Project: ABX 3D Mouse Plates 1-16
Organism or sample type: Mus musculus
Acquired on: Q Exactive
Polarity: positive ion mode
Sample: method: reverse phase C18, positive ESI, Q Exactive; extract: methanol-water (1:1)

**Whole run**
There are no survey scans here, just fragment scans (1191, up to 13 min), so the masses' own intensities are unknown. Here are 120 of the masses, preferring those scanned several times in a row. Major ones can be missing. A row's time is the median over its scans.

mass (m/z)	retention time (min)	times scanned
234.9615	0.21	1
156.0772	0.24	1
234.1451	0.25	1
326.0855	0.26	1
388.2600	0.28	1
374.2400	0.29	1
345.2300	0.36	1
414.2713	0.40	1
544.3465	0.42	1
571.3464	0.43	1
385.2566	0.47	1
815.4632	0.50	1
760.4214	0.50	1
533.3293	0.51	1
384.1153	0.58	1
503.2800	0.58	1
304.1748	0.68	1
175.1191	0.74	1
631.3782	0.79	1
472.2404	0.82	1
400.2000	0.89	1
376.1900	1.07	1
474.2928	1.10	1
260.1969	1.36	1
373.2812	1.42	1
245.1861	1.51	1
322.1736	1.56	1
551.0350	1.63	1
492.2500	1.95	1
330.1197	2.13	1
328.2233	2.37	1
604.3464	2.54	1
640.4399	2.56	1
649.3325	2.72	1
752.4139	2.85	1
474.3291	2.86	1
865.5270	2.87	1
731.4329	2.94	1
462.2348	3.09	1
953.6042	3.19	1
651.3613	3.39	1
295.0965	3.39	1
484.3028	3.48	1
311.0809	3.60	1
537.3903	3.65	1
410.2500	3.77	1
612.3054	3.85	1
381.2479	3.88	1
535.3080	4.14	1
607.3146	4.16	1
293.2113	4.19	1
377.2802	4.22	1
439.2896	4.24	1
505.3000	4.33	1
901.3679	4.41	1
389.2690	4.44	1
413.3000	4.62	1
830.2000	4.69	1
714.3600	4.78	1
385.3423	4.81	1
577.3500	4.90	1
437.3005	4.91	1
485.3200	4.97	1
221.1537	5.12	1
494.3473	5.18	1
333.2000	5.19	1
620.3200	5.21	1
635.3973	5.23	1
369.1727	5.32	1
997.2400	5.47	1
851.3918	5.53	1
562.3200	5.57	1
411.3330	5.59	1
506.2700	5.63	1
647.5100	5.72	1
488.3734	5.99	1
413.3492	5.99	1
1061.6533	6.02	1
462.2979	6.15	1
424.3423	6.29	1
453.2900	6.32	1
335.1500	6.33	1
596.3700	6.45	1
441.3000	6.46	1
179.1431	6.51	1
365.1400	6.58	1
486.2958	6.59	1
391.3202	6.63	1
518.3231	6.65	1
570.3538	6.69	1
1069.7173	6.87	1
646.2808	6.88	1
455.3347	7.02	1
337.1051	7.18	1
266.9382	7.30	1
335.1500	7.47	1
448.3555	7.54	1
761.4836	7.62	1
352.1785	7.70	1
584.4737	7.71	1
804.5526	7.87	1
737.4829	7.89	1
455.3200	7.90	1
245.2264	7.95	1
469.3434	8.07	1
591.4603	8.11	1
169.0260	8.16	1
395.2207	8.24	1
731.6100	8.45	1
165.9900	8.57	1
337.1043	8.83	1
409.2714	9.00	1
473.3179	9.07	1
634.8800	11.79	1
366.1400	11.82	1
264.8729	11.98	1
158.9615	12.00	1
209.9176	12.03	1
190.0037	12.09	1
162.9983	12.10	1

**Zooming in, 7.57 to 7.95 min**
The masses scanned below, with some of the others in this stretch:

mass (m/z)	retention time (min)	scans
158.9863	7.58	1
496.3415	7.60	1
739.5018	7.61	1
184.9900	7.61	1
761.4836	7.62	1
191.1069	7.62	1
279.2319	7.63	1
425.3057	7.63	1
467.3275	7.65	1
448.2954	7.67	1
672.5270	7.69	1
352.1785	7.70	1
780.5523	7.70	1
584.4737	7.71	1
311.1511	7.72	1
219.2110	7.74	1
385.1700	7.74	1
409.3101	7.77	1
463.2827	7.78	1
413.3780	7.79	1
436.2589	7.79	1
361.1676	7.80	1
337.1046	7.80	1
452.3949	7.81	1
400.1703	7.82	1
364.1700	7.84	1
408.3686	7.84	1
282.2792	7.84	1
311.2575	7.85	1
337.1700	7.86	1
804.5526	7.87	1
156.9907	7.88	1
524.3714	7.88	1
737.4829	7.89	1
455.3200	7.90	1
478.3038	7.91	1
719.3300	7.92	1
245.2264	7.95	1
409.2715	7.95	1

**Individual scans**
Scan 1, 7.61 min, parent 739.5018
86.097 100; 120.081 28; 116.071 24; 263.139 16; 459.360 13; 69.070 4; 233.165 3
C42H67N4O7+; most likely C42H66N4O7 as [M+H]+. No structure assigned.
Annotated peaks:
459.360 = C28H47N2O3+
263.139 = C14H19N2O3+
120.081 = C8H10N+
116.071 = C5H10NO2+
86.097 = C5H12N+
69.070 = C5H9+
Ranked candidates for C42H66N4O7 [M+H]+:
CCCCCC=CCC=CCCCCCCCC(=O)NC(C(=O)NC(C(=O)NC(Cc1ccccc1)C(=O)N1CCCC1C(=O)O)C(C)CC)C(C)O (in silico), p=0.18
something else, p=0.82

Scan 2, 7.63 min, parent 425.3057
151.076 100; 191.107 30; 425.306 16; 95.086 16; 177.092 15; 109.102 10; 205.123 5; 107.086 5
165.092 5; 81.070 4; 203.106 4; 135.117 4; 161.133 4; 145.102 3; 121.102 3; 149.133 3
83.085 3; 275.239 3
Composition C28H41O3+; not identified further.
Annotated peaks:
425.306 = precursor
205.123 = C13H17O2+
203.106 = C13H15O2+
191.107 = C12H15O2+
177.092 = C11H13O2+
165.092 = C10H13O2+
151.076 = C9H11O2+
109.102 = C8H13+
107.086 = C8H11+
95.086 = C7H11+
81.070 = C6H9+

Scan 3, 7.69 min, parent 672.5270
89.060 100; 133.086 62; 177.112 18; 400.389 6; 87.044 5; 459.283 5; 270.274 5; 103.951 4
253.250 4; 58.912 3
C34H74NO11+; most likely C34H70O11 as [M+NH4]+. No structure assigned.
Annotated peaks:
459.283 = C20H43O11+
177.112 = C8H17O4+
133.086 = C6H13O3+
89.060 = C4H9O2+
87.044 = C4H7O2+
Ranked candidates for C34H70O11 [M+NH4]+:
CCCCCCCCCCCCCCOCCOCCOCCOCCOCCOCCOCCOCCOCCOCCO, p=0.28
CCCCCCCCCCCCC(C)OCCOCCOCCOCCOCCOCCOCCOCCOCCOCCO (in silico), p=0.05
something else, p=0.67

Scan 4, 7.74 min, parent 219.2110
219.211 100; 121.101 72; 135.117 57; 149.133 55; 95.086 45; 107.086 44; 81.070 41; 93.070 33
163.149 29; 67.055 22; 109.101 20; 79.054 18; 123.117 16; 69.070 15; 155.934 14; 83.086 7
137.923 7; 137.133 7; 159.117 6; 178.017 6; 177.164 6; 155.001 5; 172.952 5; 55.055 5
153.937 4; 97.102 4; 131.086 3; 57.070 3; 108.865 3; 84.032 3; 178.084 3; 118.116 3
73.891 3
Composition C16H27+; not identified further.
Annotated peaks:
219.211 = precursor
177.164 = C13H21+ (loss of C3H6)
163.149 = C12H19+ (loss of C4H8)
149.133 = C11H17+ (loss of C5H10)
137.133 = C10H17+ (loss of C6H10)
135.117 = C10H15+ (loss of C6H12)
123.117 = C9H15+ (loss of C7H12)
121.101 = C9H13+ (loss of C7H14)
109.101 = C8H13+ (loss of C8H14)
107.086 = C8H11+ (loss of C8H16)
97.102 = C7H13+ (loss of C9H14)
95.086 = C7H11+ (loss of C9H16)
93.070 = C7H9+ (loss of C9H18)
83.086 = C6H11+ (loss of C10H16)
81.070 = C6H9+ (loss of C10H18)
79.054 = C6H7+ (loss of C10H20)
69.070 = C5H9+ (loss of C11H18)
67.055 = C5H7+ (loss of C11H20)
57.070 = C4H9+ (loss of C12H18)
55.055 = C4H7+ (loss of C12H20)

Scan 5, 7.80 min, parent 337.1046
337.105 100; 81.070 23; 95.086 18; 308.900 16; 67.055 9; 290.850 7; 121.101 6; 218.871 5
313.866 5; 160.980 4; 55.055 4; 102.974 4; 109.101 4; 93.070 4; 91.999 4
C18H18NaO5+; most likely C18H18O5 as [M+Na]+. No structure assigned.
Annotated peaks:
337.105 = precursor
121.101 = C9H13+
109.101 = C8H13+
95.086 = C7H11+
93.070 = C7H9+
81.070 = C6H9+
67.055 = C5H7+
55.055 = C4H7+

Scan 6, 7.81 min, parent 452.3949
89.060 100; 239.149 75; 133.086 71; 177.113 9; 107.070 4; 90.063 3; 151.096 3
Likely CCCCCCCCCCCCCCOCCOCCOCCOCCOCCO or a close isomer (C24H50O6, [M+NH4]+). Class: Organooxygen compounds.
Annotated peaks:
239.149 = C10H23O6+

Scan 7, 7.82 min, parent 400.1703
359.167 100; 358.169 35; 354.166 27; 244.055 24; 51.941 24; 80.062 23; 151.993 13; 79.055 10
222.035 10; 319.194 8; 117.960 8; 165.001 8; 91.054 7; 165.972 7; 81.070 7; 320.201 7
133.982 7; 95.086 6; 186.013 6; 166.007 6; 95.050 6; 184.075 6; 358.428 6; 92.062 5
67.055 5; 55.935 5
Neutral losses: CH2O2 to 354.166. Fragments with one fitting formula: 95.086 C7H11+, 95.050 C6H7O+, 91.054 C7H7+, 81.070 C6H9+, 79.055 C6H7+.

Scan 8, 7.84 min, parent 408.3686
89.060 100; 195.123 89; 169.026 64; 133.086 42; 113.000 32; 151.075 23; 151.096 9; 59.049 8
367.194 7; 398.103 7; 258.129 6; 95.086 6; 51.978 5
Tentative composition C22H50NO5+.
Annotated peaks:
195.123 = C8H19O5+
151.096 = C6H15O4+
95.086 = C7H11+
59.049 = C3H7O+
Ranked candidates for C22H46O5 [M+NH4]+:
2-[2-[2-(2-tetradecoxyethoxy)ethoxy]ethoxy]ethanol, CCCCCCCCCCCCCCOCCOCCOCCOCCO, p=0.28
CCCCCCCCCCCCC(C)OCCOCCOCCOCCO (in silico), p=0.03
something else, p=0.69

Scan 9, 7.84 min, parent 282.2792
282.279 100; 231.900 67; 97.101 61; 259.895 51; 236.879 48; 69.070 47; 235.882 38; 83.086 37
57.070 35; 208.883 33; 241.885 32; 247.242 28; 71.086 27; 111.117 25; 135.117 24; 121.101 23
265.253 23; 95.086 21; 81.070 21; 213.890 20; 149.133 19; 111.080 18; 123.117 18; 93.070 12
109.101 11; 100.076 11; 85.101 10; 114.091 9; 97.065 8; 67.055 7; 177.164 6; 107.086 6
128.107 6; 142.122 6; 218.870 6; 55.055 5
Composition C18H36NO+; not identified further. Class: Fatty Acyls.
Annotated peaks:
282.279 = precursor
265.253 = C18H33O+ (loss of NH3)
247.242 = C18H31+ (loss of H2O + NH3)
149.133 = C11H17+
142.122 = C8H16NO+ (loss of C10H20)
135.117 = C10H15+
128.107 = C7H14NO+ (loss of C11H22)
123.117 = C9H15+ (loss of C9H21NO)
121.101 = C9H13+
114.091 = C6H12NO+ (loss of C12H24)
111.117 = C8H15+ (loss of C10H21NO)
111.080 = C7H11O+ (loss of C11H25N)
109.101 = C8H13+ (loss of C10H23NO)
107.086 = C8H11+
100.076 = C5H10NO+ (loss of C13H26)
97.101 = C7H13+ (loss of C11H23NO)
97.065 = C6H9O+ (loss of C12H27N)
95.086 = C7H11+ (loss of C11H25NO)
93.070 = C7H9+
85.101 = C6H13+ (loss of C12H23NO)
83.086 = C6H11+ (loss of C12H25NO)
81.070 = C6H9+
71.086 = C5H11+
69.070 = C5H9+
67.055 = C5H7+
57.070 = C4H9+
55.055 = C4H7+

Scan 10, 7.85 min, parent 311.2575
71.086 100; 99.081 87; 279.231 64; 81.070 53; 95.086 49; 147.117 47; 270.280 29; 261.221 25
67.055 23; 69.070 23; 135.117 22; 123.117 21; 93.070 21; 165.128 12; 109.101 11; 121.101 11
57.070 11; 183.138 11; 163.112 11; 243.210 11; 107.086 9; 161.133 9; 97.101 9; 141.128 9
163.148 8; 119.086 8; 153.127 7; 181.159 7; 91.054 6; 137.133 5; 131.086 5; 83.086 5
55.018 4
Tentatively the lipid FA 18:2;O methyl ester (C19H34O3, [M+H]+).
Annotated peaks:
279.231 = C18H31O2+ (loss of CH4O)
261.221 = C18H29O+
243.210 = C18H27+
183.138 = C11H19O2+ (loss of C8H16O)
181.159 = C12H21O+ (loss of C7H14O2)
165.128 = C11H17O+ (loss of C8H18O2)
163.148 = C12H19+ (loss of C7H16O3)
163.112 = C11H15O+
161.133 = C12H17+
153.127 = C10H17O+ (loss of C9H18O2)
147.117 = C11H15+
141.128 = C9H17O+ (loss of C10H18O2)
137.133 = C10H17+ (loss of C9H18O3)
135.117 = C10H15+ (loss of C9H20O3)
131.086 = C10H11+
123.117 = C9H15+ (loss of C10H20O3)
121.101 = C9H13+ (loss of C10H22O3)
119.086 = C9H11+
109.101 = C8H13+
107.086 = C8H11+
99.081 = C6H11O+
97.101 = C7H13+
95.086 = C7H11+
93.070 = C7H9+
91.054 = C7H7+
83.086 = C6H11+
81.070 = C6H9+
71.086 = C5H11+
69.070 = C5H9+
67.055 = C5H7+
57.070 = C4H9+
55.018 = C3H3O+

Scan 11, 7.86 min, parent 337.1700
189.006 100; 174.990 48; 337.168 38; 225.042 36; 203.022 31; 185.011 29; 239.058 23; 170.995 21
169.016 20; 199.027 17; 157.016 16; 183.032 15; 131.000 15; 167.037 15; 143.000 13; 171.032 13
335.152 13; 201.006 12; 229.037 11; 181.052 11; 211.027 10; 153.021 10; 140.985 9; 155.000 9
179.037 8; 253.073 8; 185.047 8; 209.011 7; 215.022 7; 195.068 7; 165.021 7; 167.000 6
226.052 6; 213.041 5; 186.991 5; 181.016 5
Reads as nickel adduct ion (NiC15H35O2S+).

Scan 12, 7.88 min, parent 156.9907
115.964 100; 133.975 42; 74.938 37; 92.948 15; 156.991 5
Reads as inorganic or metal-containing ion.

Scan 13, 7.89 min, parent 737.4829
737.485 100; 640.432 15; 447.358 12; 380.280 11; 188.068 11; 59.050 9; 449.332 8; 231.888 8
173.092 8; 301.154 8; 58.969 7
C40H66N4NaO7+; most likely C40H66N4O7 as [M+Na]+. No structure assigned. This ion alone may not settle the call.
Annotated peaks:
737.485 = precursor
449.332 = C21H45N4O6+
173.092 = C7H13N2O3+
59.050 = C3H7O+

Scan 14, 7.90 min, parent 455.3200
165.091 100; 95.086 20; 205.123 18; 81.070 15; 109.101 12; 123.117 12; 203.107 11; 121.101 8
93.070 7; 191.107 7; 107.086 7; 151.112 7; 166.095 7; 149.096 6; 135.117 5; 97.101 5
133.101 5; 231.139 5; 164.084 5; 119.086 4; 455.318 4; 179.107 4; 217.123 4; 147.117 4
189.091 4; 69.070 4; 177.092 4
Fragments with one fitting formula: 151.112 C10H15O+, 135.117 C10H15+, 123.117 C9H15+, 121.101 C9H13+, 109.101 C8H13+, 107.086 C8H11+, 95.086 C7H11+, 93.070 C7H9+, 81.070 C6H9+. Ranked ion formulas (unconfirmed): C26H47O4S+ 0.11; C22H47O9+ 0.10.

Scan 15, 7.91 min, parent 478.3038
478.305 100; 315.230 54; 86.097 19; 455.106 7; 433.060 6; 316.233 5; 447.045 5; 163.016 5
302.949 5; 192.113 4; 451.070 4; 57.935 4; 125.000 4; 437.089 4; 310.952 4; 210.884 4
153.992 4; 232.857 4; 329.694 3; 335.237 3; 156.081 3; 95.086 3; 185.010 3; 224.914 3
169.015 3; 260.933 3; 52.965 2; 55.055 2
Fragments with one fitting formula: 156.081 C11H10N+, 95.086 C7H11+, 86.097 C5H12N+. Possible markers: 86.097 (leucine or isoleucine immonium).

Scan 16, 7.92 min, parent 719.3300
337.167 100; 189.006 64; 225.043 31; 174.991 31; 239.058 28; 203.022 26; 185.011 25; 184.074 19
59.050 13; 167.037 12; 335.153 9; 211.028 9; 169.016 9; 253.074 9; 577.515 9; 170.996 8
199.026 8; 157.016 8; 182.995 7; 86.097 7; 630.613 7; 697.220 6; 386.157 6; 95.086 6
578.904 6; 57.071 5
Fragments with one fitting formula: 95.086 C7H11+, 86.097 C5H12N+, 59.050 C3H7O+.

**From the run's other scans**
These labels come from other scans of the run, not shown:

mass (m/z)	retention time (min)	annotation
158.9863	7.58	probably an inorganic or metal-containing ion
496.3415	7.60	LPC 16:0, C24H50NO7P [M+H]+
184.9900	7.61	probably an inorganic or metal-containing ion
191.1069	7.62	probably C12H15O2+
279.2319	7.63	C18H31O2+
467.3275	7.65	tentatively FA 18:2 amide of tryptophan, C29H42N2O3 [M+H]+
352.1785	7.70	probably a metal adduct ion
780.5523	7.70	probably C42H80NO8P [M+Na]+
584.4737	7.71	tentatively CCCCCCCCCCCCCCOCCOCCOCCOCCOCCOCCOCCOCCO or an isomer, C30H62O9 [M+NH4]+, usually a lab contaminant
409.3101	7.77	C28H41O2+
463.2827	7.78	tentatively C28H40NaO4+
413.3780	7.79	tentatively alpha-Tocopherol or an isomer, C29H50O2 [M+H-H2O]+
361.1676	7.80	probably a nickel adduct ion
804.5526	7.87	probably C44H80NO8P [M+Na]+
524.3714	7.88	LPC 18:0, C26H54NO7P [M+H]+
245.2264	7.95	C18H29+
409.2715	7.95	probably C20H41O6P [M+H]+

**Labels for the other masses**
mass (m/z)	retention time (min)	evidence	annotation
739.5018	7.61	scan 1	probably C42H66N4O7 [M+H]+
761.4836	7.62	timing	probably [M+Na]+ of the molecule that gives 739.5018 (C42H66N4O7)
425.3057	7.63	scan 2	C28H41O3+
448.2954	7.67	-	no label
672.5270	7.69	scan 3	probably C34H70O11 [M+NH4]+, in a PEG-type series, so probably a contaminant
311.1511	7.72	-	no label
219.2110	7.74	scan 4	C16H27+
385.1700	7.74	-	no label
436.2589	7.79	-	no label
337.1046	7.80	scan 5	probably C18H18O5 [M+Na]+
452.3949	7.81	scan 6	likely CCCCCCCCCCCCCCOCCOCCOCCOCCOCCO or an isomer, C24H50O6 [M+NH4]+, usually a lab contaminant
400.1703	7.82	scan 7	no label
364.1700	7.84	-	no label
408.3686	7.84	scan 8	tentatively C22H50NO5+, in a PEG-type series, so probably a contaminant
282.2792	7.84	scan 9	C18H36NO+
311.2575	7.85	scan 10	tentatively FA 18:2;O methyl ester, C19H34O3 [M+H]+
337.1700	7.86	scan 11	probably a nickel adduct ion
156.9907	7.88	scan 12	probably an inorganic or metal-containing ion
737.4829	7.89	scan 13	probably C40H66N4O7 [M+Na]+
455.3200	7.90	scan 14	no label
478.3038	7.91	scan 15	no label
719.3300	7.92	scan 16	no label

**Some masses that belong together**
- At 7.61 min, 2 masses probably come from one molecule, C42H66N4O7: 739.5018 [M+H]+ and 761.4836 [M+Na]+.